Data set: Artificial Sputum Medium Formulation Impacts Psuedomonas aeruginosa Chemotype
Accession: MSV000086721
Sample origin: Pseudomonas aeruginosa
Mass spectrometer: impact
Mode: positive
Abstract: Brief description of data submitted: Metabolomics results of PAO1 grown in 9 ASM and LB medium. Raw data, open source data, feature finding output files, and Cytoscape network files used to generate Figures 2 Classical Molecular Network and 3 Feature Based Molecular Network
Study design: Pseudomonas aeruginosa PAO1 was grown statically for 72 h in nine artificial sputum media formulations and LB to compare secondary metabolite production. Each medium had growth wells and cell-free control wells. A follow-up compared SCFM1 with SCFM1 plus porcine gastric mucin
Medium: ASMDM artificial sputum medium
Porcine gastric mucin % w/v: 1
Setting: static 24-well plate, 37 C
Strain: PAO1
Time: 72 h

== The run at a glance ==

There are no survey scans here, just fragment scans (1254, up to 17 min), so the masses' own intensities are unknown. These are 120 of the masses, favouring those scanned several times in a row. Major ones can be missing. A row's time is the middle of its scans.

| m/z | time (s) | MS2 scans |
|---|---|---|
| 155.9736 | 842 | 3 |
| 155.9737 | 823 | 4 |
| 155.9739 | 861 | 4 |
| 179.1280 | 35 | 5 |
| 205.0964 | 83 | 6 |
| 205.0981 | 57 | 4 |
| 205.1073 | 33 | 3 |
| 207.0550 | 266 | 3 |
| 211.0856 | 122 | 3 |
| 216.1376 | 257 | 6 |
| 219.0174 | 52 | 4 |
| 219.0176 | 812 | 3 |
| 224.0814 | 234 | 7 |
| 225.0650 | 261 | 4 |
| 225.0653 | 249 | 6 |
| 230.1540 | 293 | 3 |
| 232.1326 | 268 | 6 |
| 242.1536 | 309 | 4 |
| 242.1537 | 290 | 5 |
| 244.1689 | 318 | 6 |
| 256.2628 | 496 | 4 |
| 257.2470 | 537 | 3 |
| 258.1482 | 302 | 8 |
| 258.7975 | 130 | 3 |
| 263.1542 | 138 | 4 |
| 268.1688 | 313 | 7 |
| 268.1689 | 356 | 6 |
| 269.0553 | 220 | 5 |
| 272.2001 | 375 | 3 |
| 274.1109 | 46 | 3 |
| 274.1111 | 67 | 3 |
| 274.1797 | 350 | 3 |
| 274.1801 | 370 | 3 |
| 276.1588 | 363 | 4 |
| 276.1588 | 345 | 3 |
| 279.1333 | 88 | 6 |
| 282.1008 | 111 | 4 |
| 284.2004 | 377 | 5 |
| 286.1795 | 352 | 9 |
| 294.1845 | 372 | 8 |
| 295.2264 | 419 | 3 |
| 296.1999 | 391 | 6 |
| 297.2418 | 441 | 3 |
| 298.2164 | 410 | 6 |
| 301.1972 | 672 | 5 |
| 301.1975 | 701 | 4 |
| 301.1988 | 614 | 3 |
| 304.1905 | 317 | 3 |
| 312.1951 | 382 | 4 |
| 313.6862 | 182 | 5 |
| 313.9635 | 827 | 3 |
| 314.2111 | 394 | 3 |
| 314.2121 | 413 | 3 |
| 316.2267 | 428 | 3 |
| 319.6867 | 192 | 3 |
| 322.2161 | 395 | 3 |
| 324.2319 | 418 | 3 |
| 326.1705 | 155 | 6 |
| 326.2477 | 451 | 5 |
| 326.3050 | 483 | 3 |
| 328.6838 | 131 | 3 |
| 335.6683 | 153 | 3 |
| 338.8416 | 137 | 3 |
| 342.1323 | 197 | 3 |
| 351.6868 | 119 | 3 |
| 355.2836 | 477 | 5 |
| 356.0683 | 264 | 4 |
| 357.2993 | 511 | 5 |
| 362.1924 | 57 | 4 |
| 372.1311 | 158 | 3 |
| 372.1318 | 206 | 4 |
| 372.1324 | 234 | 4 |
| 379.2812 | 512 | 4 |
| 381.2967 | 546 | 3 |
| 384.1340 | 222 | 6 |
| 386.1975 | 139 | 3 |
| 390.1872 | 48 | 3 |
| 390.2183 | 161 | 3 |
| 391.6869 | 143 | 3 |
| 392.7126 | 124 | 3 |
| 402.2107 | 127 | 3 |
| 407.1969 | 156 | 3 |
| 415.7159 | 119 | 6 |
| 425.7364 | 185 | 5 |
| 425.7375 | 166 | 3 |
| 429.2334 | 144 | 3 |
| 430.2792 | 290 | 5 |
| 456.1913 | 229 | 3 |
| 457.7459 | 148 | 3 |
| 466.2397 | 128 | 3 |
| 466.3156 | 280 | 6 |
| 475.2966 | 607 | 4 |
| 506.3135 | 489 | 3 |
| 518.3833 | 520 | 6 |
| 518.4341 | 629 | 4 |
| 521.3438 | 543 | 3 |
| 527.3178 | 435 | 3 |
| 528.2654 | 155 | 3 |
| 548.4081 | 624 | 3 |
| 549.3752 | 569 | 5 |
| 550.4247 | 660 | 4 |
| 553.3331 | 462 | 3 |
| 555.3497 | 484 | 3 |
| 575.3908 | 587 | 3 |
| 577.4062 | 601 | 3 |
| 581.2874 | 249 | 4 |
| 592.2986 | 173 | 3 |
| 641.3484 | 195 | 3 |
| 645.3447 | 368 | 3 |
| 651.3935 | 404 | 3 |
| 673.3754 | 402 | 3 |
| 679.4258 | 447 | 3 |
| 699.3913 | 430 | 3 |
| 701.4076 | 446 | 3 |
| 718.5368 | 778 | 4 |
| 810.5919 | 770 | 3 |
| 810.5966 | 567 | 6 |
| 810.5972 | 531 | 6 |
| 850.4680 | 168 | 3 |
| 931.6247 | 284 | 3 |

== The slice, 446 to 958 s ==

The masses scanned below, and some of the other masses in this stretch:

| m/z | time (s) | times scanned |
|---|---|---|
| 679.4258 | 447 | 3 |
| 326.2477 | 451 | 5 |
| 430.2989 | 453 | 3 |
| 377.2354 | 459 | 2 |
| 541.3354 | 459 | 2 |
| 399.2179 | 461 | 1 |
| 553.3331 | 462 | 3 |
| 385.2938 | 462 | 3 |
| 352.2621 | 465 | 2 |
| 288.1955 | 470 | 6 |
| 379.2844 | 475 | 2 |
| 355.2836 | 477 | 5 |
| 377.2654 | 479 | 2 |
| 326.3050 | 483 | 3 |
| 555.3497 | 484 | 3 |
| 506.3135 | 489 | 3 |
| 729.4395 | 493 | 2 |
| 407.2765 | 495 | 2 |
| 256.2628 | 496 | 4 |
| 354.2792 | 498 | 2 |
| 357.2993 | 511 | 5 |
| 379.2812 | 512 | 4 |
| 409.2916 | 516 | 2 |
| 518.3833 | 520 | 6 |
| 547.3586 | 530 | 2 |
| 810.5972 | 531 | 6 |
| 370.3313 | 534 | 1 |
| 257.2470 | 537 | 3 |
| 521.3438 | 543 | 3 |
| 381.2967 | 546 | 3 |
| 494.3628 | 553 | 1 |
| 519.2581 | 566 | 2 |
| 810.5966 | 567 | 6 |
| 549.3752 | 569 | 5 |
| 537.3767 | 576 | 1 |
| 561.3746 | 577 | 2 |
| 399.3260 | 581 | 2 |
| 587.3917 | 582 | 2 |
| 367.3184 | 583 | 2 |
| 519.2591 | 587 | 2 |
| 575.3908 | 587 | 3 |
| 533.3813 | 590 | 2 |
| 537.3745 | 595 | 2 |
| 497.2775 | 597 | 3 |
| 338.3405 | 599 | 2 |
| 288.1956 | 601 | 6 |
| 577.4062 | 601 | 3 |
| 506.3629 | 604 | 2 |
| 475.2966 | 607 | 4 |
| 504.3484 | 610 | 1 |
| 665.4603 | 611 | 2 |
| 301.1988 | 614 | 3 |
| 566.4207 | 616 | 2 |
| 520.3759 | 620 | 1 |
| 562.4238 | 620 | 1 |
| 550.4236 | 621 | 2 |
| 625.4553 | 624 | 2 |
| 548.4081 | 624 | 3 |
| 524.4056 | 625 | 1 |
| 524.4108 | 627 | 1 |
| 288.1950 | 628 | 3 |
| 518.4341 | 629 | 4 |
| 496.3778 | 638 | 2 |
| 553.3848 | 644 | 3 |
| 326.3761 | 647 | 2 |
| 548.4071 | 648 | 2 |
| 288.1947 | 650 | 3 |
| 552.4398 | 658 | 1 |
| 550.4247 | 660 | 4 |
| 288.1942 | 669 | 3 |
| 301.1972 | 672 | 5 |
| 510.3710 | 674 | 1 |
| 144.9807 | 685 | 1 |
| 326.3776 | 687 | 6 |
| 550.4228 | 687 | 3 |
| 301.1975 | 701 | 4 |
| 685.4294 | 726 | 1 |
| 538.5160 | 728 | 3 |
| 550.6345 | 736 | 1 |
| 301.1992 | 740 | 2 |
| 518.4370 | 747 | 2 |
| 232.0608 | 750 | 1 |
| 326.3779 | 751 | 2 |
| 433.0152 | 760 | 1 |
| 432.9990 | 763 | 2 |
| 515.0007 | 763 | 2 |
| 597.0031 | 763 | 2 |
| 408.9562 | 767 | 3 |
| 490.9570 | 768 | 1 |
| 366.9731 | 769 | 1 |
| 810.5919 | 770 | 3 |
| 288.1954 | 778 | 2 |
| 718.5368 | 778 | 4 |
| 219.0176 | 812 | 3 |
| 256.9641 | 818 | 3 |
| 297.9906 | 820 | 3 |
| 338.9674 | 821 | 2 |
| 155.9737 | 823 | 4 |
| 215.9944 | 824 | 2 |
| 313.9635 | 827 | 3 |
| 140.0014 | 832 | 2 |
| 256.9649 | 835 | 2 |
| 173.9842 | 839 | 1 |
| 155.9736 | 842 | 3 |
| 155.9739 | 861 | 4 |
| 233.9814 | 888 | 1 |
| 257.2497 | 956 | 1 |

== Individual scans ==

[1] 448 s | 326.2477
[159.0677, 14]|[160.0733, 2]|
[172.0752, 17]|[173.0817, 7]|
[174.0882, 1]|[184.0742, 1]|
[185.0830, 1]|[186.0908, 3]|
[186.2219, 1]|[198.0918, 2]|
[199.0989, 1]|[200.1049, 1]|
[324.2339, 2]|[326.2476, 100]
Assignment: C22H32NO+; most likely C22H31NO as [M+H]+. No structure assigned. Class: Quinolines and derivatives.
Fragment ions:
- 159.0677: C10H9NO+•
- 172.0752: C11H10NO+
- 186.0908: C12H12NO+
- 326.2476: C22H32NO+ (precursor)

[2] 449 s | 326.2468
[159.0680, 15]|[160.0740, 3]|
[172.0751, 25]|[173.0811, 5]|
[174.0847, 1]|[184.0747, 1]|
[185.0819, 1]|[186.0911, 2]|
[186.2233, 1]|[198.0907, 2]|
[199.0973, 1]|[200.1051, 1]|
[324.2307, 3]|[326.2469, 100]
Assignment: C22H32NO+; most likely C22H31NO as [M+H]+. No structure assigned. Class: Quinolines and derivatives.
Fragment ions:
- 159.0680: C10H9NO+•
- 172.0751: C11H10NO+
- 184.0747: C12H10NO+
- 186.0911: C12H12NO+
- 198.0907: C13H12NO+
- 200.1051: C13H14NO+
- 326.2469: C22H32NO+ (precursor)

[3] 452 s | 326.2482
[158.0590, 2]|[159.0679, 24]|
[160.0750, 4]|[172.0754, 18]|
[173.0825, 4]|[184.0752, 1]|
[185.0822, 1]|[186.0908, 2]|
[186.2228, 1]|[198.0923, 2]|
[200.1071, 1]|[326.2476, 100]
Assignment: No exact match. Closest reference: 2-Nonylquinolin-4(1h)-One, CCCCCCCCCc1cc(=O)c2ccccc2[nH]1 ([M+H]+ 272.2009), shifted by +54.0470 (+C4H6). That gives C22H31NO ([M+H]+).
Fragment ions:
- 158.0590: C10H8NO+
- 159.0679: C10H9NO+•
- 160.0750: C10H10NO+
- 172.0754: C11H10NO+
- 173.0825: C11H11NO+•
- 186.0908: C12H12NO+
- 200.1071: C13H14NO+
- 326.2476: C22H32NO+ (precursor)

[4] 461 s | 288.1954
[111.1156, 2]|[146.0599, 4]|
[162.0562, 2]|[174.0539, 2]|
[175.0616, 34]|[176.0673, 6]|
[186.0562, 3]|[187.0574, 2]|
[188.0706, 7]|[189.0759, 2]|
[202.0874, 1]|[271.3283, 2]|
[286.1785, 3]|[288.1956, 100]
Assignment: Ion formula C18H26NO2+; adduct and structure open. Class: Quinolines and derivatives.
Fragment ions:
- 111.1156: C8H15+
- 146.0599: C9H8NO+
- 174.0539: C10H8NO2+
- 175.0616: C10H9NO2+•
- 188.0706: C11H10NO2+
- 288.1956: C18H26NO2+ (precursor)

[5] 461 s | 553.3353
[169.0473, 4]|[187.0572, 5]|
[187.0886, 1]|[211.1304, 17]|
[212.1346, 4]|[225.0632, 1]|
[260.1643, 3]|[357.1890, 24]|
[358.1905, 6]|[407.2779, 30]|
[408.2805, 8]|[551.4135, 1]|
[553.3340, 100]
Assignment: C28H50NaO9+; most likely C28H50O9 as [M+Na]+. No structure assigned. Class: Fatty Acyls.
Fragment ions:
- 169.0473: C6H10NaO4+
- 187.0572: C6H12NaO5+
- 211.1304: C10H20NaO3+
- 357.1890: C18H29O7+
- 407.2779: C24H39O5+
- 553.3340: C28H50NaO9+ (precursor)
Structure candidates for C28H50O9 [M+Na]+, most likely first:
- 0.12 CCCCCCC=CCC(CC(=O)OC(CCCCCCC)CC(=O)O)OC1OC(C)C(O)C(O)C1O
- 0.11 CCCCCCCC=CC(CC(=O)O)OC(=O)CC(CCCCCCC)OC1OC(C)C(O)C(O)C1O (in silico)
- 0.77 none of these

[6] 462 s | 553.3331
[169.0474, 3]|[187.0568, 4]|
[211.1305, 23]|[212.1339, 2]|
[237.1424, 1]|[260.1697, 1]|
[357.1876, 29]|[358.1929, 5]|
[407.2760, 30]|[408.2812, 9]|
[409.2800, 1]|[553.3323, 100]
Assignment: C28H50NaO9+; most likely C28H50O9 as [M+Na]+. No structure assigned. Class: Fatty Acyls.
Fragment ions:
- 169.0474: C6H10NaO4+
- 187.0568: C6H12NaO5+
- 211.1305: C10H20NaO3+
- 407.2760: C22H40NaO5+
- 553.3323: C28H50NaO9+ (precursor)
Structure candidates for C28H50O9 [M+Na]+, most likely first:
- 0.12 CCCCCCC=CCC(CC(=O)OC(CCCCCCC)CC(=O)O)OC1OC(C)C(O)C(O)C1O
- 0.11 CCCCCCCC=CC(CC(=O)O)OC(=O)CC(CCCCCCC)OC1OC(C)C(O)C(O)C1O (in silico)
- 0.77 none of these

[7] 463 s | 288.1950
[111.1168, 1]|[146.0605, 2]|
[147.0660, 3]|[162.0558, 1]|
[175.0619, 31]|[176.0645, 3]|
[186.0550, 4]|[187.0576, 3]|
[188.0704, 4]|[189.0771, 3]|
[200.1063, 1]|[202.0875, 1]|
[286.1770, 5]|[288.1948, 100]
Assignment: Ion formula C18H26NO2+; adduct and structure open. Class: Quinolines and derivatives.
Fragment ions:
- 111.1168: C8H15+
- 175.0619: C10H9NO2+•
- 188.0704: C11H10NO2+
- 288.1948: C18H26NO2+ (precursor)

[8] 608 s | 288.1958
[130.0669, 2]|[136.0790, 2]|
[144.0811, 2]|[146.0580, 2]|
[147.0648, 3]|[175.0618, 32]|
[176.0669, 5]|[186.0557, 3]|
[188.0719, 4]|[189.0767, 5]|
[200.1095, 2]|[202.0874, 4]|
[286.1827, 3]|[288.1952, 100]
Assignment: Ion formula C18H26NO2+; adduct and structure open. A better scan would help confirm this.
Fragment ions:
- 144.0811: C10H10N+
- 175.0618: C10H9NO2+•
- 189.0767: C11H11NO2+•
- 288.1952: C18H26NO2+ (precursor)

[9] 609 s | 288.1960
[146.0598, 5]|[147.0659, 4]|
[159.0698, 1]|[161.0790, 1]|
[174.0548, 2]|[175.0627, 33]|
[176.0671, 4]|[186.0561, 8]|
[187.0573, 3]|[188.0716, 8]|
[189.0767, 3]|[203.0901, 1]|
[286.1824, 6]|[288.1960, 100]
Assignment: Ion formula C18H26NO2+; adduct and structure open. A better scan would help confirm this.
Fragment ions:
- 146.0598: C9H8NO+
- 174.0548: C10H8NO2+
- 175.0627: C10H9NO2+•
- 288.1960: C18H26NO2+ (precursor)

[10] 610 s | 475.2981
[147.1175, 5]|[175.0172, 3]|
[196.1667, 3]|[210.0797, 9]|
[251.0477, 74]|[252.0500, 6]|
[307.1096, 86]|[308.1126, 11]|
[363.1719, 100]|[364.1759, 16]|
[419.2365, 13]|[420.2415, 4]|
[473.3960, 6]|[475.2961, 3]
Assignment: C28H44O4P+; most likely C28H43O4P as [M+H]+. No structure assigned. Class: Organic phosphoric acids and derivatives.
Fragment ions:
- 307.1096: C16H20O4P+
- 363.1719: C20H28O4P+
- 475.2961: C28H44O4P+ (precursor)

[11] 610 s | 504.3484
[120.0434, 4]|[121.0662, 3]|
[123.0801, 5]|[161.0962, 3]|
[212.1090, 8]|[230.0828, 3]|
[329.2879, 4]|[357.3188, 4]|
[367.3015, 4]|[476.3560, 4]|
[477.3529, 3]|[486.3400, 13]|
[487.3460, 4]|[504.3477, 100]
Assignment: Low-mass fragments fit 123.0801 C8H11O+.

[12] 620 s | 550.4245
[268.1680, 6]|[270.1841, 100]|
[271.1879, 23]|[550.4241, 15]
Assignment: Tentative composition C36H56NO3+.
Fragment ions:
- 268.1680: C18H22NO+
- 270.1841: C18H24NO+
- 550.4241: C36H56NO3+ (precursor)
Structure candidates for C36H55NO3 [M+H]+, most likely first:
- 0.11 CCCCCC=CCC=CCCCCCCCC(=O)OCCCCCCCCCc1cc(=O)c2ccccc2[nH]1 (in silico)
- 0.89 none of these

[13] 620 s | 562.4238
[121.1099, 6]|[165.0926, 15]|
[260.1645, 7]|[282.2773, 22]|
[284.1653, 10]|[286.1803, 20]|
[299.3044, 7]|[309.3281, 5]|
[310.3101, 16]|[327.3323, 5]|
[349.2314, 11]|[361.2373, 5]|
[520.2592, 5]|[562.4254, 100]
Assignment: Unassigned.

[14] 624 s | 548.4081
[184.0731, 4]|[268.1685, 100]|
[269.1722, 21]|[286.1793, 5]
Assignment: Tentative composition C36H54NO3+.
Fragment ions:
- 268.1685: C18H22NO+
- 286.1793: C18H24NO2+

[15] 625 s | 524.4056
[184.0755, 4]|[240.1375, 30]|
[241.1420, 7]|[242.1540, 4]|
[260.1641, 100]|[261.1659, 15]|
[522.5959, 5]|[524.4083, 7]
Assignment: Tentative composition C34H54NO3+. A better scan would help confirm this.
Fragment ions:
- 240.1375: C16H18NO+
- 242.1540: C16H20NO+
- 260.1641: C16H22NO2+
- 524.4083: C34H54NO3+ (precursor)

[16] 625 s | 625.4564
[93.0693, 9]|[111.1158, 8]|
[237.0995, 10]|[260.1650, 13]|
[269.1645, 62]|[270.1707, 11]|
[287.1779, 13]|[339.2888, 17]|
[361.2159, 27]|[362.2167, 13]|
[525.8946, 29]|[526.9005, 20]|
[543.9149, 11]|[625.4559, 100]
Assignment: Low-mass fragments fit 111.1158 C8H15+, 93.0693 C7H9+.

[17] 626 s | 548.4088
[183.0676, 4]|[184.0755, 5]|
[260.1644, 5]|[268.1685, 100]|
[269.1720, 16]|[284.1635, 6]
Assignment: Tentative composition C36H54NO3+.
Fragment ions:
- 184.0755: C12H10NO+
- 260.1644: C16H22NO2+
- 268.1685: C18H22NO+
- 284.1635: C18H22NO2+

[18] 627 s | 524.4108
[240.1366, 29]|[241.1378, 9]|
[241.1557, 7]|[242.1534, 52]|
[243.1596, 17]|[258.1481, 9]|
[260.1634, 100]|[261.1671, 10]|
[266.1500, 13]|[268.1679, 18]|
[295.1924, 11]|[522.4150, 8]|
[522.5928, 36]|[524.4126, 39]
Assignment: Tentative composition C34H54NO3+. A better scan would help confirm this.
Fragment ions:
- 240.1366: C16H18NO+
- 242.1534: C16H20NO+
- 258.1481: C16H20NO2+
- 260.1634: C16H22NO2+
- 268.1679: C18H22NO+
- 295.1924: C20H25NO+•
- 524.4126: C34H54NO3+ (precursor)

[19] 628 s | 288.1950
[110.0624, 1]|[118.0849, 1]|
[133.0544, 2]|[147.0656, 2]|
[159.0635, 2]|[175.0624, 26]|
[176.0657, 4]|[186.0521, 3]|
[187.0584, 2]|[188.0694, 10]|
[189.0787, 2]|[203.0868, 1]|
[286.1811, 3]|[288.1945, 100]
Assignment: Ion formula C18H26NO2+; adduct and structure open. Class: Quinolines and derivatives. A better scan would help confirm this.
Fragment ions:
- 118.0849: C5H12NO2+
- 175.0624: C10H9NO2+•
- 188.0694: C11H10NO2+
- 288.1945: C18H26NO2+ (precursor)

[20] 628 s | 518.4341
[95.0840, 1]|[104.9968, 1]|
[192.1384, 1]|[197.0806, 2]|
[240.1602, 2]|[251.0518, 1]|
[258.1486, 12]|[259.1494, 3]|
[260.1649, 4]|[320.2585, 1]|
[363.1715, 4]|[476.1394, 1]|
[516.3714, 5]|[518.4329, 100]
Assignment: No confident match or formula.

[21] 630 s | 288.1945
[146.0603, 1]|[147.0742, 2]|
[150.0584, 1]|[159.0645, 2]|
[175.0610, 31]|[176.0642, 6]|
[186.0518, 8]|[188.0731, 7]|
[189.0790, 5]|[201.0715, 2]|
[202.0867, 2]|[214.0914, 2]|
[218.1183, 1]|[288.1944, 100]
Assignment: Ion formula C18H26NO2+; adduct and structure open. A better scan would help confirm this.

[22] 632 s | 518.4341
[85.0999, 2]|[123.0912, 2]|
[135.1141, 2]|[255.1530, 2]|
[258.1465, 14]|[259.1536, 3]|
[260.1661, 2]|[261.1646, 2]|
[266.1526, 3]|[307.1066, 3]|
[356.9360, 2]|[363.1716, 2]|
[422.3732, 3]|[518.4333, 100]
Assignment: Low-mass fragments fit 123.0912 C7H11N2+.

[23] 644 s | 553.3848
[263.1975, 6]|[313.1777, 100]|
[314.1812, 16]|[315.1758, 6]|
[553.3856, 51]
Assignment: Tentative composition C30H58NaO5S+. This ion alone may not settle the call.

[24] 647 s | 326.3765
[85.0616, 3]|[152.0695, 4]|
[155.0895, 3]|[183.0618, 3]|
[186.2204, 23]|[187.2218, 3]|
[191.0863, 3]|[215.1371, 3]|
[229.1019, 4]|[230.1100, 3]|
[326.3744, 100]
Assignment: Tentative formulas, best first: C22H48N+, score 0.12.

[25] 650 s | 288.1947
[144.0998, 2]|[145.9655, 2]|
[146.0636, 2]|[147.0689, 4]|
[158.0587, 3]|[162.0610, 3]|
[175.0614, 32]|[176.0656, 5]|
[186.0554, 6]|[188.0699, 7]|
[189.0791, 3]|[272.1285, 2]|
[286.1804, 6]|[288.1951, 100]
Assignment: Ion formula C18H26NO2+; adduct and structure open. A better scan would help confirm this.
Fragment ions:
- 158.0587: C10H8NO+
- 175.0614: C10H9NO2+•
- 188.0699: C11H10NO2+
- 288.1951: C18H26NO2+ (precursor)

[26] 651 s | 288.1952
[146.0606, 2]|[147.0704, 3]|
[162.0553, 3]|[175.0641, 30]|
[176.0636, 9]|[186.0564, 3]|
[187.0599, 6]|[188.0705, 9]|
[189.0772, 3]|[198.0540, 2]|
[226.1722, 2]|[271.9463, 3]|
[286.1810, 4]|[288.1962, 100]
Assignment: Ion formula C18H26NO2+; adduct and structure open. A better scan would help confirm this.

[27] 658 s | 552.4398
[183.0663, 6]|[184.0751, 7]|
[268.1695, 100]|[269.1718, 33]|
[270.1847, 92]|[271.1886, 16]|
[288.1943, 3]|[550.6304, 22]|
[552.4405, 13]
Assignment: Tentative composition C36H58NO3+.
Fragment ions:
- 184.0751: C12H10NO+
- 268.1695: C18H22NO+
- 270.1847: C18H24NO+
- 552.4405: C36H58NO3+ (precursor)

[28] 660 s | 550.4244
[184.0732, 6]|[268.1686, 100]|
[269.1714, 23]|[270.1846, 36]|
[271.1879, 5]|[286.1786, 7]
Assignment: Tentative composition C36H56NO3+.
Fragment ions:
- 268.1686: C18H22NO+
- 270.1846: C18H24NO+
- 286.1786: C18H24NO2+

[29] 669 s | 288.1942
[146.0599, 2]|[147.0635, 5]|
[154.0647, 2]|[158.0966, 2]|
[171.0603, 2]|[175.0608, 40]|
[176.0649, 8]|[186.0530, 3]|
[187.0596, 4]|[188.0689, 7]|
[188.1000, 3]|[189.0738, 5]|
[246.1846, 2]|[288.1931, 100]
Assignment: Ion formula C18H26NO2+; adduct and structure open. A better scan would help confirm this.

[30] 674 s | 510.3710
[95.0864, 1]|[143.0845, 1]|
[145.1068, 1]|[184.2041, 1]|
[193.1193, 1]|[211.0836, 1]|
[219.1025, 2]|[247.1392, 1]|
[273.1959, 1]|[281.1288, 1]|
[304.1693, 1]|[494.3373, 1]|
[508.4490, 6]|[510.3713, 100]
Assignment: Low-mass fragments fit 143.0845 C11H11+.

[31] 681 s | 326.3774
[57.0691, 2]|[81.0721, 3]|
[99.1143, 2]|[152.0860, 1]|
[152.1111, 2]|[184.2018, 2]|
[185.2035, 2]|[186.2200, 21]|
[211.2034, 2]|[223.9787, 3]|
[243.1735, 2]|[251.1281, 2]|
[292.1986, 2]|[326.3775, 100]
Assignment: [M]+ of C22H48N; probably Didecyl-dimethylammonium, CCCCCCCCCC[N+](C)(C)CCCCCCCCCC or a near isomer. Class: Organonitrogen compounds.
Fragment ions:
- 57.0691: C4H9+
- 186.2200: C12H28N+
- 326.3775: C22H48N+ (precursor)
Structure candidates for C22H48N [M]+, most likely first:
- 0.34 Didecyl-dimethylammonium, CCCCCCCCCC[N+](C)(C)CCCCCCCCCC
- 0.66 none of these

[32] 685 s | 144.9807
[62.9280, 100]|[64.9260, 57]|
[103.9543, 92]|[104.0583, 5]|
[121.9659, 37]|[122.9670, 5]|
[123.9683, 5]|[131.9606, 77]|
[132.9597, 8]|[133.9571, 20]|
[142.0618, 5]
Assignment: Likely inorganic or metal-containing ion.

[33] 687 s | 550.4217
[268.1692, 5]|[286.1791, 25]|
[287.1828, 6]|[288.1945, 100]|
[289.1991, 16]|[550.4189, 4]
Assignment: Tentative formulas, best first: C29H61NO6P+, score 0.60. Top candidate: [M+H]+ of C29H60NO6P.

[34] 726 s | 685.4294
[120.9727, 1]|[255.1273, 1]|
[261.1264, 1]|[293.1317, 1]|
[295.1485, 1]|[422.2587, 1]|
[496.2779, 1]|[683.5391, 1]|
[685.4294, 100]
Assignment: Tentative composition C38H62NaO9+. A better scan would help confirm this.

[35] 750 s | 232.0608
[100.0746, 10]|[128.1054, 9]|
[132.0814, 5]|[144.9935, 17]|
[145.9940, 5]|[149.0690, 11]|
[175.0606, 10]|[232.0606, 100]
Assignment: Ion formula C7H15NNaO4S+; adduct and structure open. A better scan would help confirm this.

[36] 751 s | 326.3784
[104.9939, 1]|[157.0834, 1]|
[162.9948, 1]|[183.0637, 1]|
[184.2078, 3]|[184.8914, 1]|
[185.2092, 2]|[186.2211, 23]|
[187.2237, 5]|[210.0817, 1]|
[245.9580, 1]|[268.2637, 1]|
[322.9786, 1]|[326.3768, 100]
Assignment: Tentatively Didecyl-dimethylammonium, CCCCCCCCCC[N+](C)(C)CCCCCCCCCC or a related isomer (C22H48N, [M]+).
Fragment ions:
- 186.2211: C12H28N+
- 326.3768: C22H48N+ (precursor)
Structure candidates for C22H48N [M]+, most likely first:
- 0.34 Didecyl-dimethylammonium, CCCCCCCCCC[N+](C)(C)CCCCCCCCCC
- 0.66 none of these

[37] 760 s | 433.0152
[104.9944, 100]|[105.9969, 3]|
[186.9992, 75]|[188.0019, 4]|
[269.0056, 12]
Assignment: Tentative formulas, best first: C12H16N2NaO10P2+, score 0.20.

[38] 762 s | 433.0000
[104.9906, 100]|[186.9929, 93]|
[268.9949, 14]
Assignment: Reads as salt cluster ion (C10H15O10Na6+).

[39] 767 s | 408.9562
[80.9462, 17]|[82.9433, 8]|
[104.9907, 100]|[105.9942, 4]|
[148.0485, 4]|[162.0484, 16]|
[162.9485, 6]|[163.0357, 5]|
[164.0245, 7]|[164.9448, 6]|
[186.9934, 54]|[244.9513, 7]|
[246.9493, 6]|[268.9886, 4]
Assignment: Reads as salt cluster ion (C8H12O8ClNa6+).

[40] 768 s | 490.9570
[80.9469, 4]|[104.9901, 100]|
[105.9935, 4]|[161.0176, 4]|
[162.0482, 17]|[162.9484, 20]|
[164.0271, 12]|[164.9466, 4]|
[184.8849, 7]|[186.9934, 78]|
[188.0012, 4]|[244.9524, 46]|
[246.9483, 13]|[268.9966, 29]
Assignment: Reads as salt cluster ion (C10H15O10ClNa7+).

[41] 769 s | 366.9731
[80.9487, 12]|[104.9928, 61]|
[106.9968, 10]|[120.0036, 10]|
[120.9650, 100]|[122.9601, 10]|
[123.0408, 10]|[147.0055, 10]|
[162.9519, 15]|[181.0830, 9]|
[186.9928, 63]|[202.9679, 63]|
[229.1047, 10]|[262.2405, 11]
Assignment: Reads as salt cluster ion (C6H12O10PNa4+).

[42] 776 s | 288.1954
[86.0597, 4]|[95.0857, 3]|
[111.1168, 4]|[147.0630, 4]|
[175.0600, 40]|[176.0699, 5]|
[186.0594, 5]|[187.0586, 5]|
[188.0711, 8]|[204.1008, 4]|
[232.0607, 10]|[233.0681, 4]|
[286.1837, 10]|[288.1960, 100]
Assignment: Tentative composition C18H26NO2+.

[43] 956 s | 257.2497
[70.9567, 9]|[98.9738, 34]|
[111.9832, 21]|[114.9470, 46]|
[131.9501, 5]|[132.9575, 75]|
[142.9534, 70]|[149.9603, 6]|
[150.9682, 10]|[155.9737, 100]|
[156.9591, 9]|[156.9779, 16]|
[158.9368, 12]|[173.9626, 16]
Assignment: Likely inorganic or metal-containing ion.

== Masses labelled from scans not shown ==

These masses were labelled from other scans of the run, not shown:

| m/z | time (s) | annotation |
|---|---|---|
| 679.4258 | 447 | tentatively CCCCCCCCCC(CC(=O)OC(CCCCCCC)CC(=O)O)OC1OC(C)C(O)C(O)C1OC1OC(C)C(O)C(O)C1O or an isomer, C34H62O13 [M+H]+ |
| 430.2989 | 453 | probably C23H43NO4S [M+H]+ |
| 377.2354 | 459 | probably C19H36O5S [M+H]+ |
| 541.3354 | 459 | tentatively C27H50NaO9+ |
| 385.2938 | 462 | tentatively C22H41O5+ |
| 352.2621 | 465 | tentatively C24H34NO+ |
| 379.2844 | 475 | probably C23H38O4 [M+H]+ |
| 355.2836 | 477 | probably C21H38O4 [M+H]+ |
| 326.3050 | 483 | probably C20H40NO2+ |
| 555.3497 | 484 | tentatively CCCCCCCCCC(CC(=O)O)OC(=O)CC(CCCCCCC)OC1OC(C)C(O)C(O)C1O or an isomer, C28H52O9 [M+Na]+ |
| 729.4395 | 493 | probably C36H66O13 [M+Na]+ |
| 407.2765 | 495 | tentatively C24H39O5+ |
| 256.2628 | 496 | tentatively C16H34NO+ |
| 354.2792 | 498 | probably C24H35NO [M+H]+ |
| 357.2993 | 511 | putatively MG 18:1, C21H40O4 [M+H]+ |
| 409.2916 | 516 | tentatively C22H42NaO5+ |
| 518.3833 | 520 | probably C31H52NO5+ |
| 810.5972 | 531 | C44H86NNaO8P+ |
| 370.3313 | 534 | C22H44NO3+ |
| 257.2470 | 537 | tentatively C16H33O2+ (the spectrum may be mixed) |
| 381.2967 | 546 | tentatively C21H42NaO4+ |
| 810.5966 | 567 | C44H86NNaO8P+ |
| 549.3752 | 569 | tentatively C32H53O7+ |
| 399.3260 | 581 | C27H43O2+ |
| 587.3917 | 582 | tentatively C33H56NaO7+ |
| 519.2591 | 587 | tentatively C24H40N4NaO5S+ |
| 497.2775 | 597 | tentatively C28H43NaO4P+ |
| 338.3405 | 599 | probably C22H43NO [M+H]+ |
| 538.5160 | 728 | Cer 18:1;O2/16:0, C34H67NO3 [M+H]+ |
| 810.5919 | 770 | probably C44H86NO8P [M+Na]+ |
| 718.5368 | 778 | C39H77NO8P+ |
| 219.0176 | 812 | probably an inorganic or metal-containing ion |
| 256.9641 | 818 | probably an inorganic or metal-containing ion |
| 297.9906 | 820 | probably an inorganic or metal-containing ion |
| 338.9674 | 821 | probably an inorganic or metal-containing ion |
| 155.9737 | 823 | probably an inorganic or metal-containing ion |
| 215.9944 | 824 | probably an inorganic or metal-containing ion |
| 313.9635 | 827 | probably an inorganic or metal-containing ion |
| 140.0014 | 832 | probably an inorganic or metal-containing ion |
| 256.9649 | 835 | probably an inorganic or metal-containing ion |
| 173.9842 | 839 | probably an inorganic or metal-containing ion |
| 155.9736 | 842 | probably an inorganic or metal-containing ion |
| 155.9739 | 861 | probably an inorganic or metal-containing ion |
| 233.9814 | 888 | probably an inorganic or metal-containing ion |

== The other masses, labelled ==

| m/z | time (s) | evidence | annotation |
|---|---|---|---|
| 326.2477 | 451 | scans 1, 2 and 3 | probably C22H31NO [M+H]+ |
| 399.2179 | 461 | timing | probably [M+Na]+ of the molecule that gives 377.2354 (C19H36O5S) |
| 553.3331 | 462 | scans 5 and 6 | probably C28H50O9 [M+Na]+ |
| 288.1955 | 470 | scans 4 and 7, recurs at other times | C18H26NO2+ (perhaps background, or a peak's tail) |
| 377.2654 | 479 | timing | probably [M+Na]+ of the molecule that gives 355.2836 (C21H38O4) |
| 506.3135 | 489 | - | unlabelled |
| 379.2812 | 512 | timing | probably [M+Na]+ of the molecule that gives 357.2993 (putatively MG 18:1) |
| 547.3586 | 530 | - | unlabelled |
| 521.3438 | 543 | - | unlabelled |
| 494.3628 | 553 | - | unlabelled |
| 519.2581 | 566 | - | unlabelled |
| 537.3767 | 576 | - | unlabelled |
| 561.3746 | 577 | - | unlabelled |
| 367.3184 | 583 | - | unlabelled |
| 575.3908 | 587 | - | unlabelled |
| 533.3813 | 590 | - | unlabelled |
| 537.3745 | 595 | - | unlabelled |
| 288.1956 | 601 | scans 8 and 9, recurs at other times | probably C18H26NO2+ (perhaps background, or a peak's tail) |
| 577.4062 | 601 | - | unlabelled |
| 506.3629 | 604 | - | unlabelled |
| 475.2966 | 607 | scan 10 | probably C28H43O4P [M+H]+ |
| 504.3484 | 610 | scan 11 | unlabelled |
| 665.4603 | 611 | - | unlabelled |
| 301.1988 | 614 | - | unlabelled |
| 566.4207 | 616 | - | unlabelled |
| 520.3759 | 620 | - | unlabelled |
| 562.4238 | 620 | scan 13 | unlabelled |
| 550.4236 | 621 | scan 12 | tentatively C36H56NO3+ |
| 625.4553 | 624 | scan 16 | unlabelled |
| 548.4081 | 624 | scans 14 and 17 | tentatively C36H54NO3+ |
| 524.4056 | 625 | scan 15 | tentatively C34H54NO3+ |
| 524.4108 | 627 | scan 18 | tentatively C34H54NO3+ |
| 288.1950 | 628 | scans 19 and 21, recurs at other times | probably C18H26NO2+ (perhaps background, or a peak's tail) |
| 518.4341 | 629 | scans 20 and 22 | unlabelled |
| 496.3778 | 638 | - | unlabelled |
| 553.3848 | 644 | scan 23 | tentatively C30H58NaO5S+ |
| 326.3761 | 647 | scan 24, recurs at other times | unlabelled (perhaps background, or a peak's tail) |
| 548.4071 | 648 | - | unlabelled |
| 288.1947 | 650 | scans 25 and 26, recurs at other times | probably C18H26NO2+ (perhaps background, or a peak's tail) |
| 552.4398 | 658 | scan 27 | tentatively C36H58NO3+ |
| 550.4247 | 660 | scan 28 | tentatively C36H56NO3+ |
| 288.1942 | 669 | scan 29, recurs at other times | probably C18H26NO2+ (perhaps background, or a peak's tail) |
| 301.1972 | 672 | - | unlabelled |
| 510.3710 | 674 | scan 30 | unlabelled |
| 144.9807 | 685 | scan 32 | probably an inorganic or metal-containing ion |
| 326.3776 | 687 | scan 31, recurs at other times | likely Didecyl-dimethylammonium or an isomer, C22H48N [M]+, usually a lab contaminant (perhaps background, or a peak's tail) |
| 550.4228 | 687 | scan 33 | unlabelled |
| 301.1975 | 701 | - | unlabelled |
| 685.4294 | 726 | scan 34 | tentatively C38H62NaO9+ |
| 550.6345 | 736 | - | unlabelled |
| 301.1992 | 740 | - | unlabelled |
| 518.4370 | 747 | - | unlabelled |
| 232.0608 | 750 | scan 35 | probably C7H15NNaO4S+ |
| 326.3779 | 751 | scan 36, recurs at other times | tentatively Didecyl-dimethylammonium or an isomer, C22H48N [M]+, usually a lab contaminant (perhaps background, or a peak's tail) |
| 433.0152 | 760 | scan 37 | unlabelled |
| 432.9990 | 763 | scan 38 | probably a salt cluster ion |
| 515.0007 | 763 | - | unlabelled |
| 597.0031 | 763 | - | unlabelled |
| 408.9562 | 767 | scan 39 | probably a salt cluster ion |
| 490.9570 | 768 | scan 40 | probably a salt cluster ion |
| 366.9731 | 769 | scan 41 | probably a salt cluster ion |
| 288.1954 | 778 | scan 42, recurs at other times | tentatively C18H26NO2+ (perhaps background, or a peak's tail) |
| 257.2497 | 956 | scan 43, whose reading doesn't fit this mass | unlabelled |

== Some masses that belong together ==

- At 459 s, 2 masses probably come from one molecule, C19H36O5S: 377.2354 [M+H]+ and 399.2179 [M+Na]+.
- At 477 s, 2 masses probably come from one molecule, C21H38O4: 355.2836 [M+H]+ and 377.2654 [M+Na]+.
- At 511 s, 2 masses probably come from one molecule, putatively MG 18:1 (C21H40O4): 357.2993 [M+H]+ and 379.2812 [M+Na]+.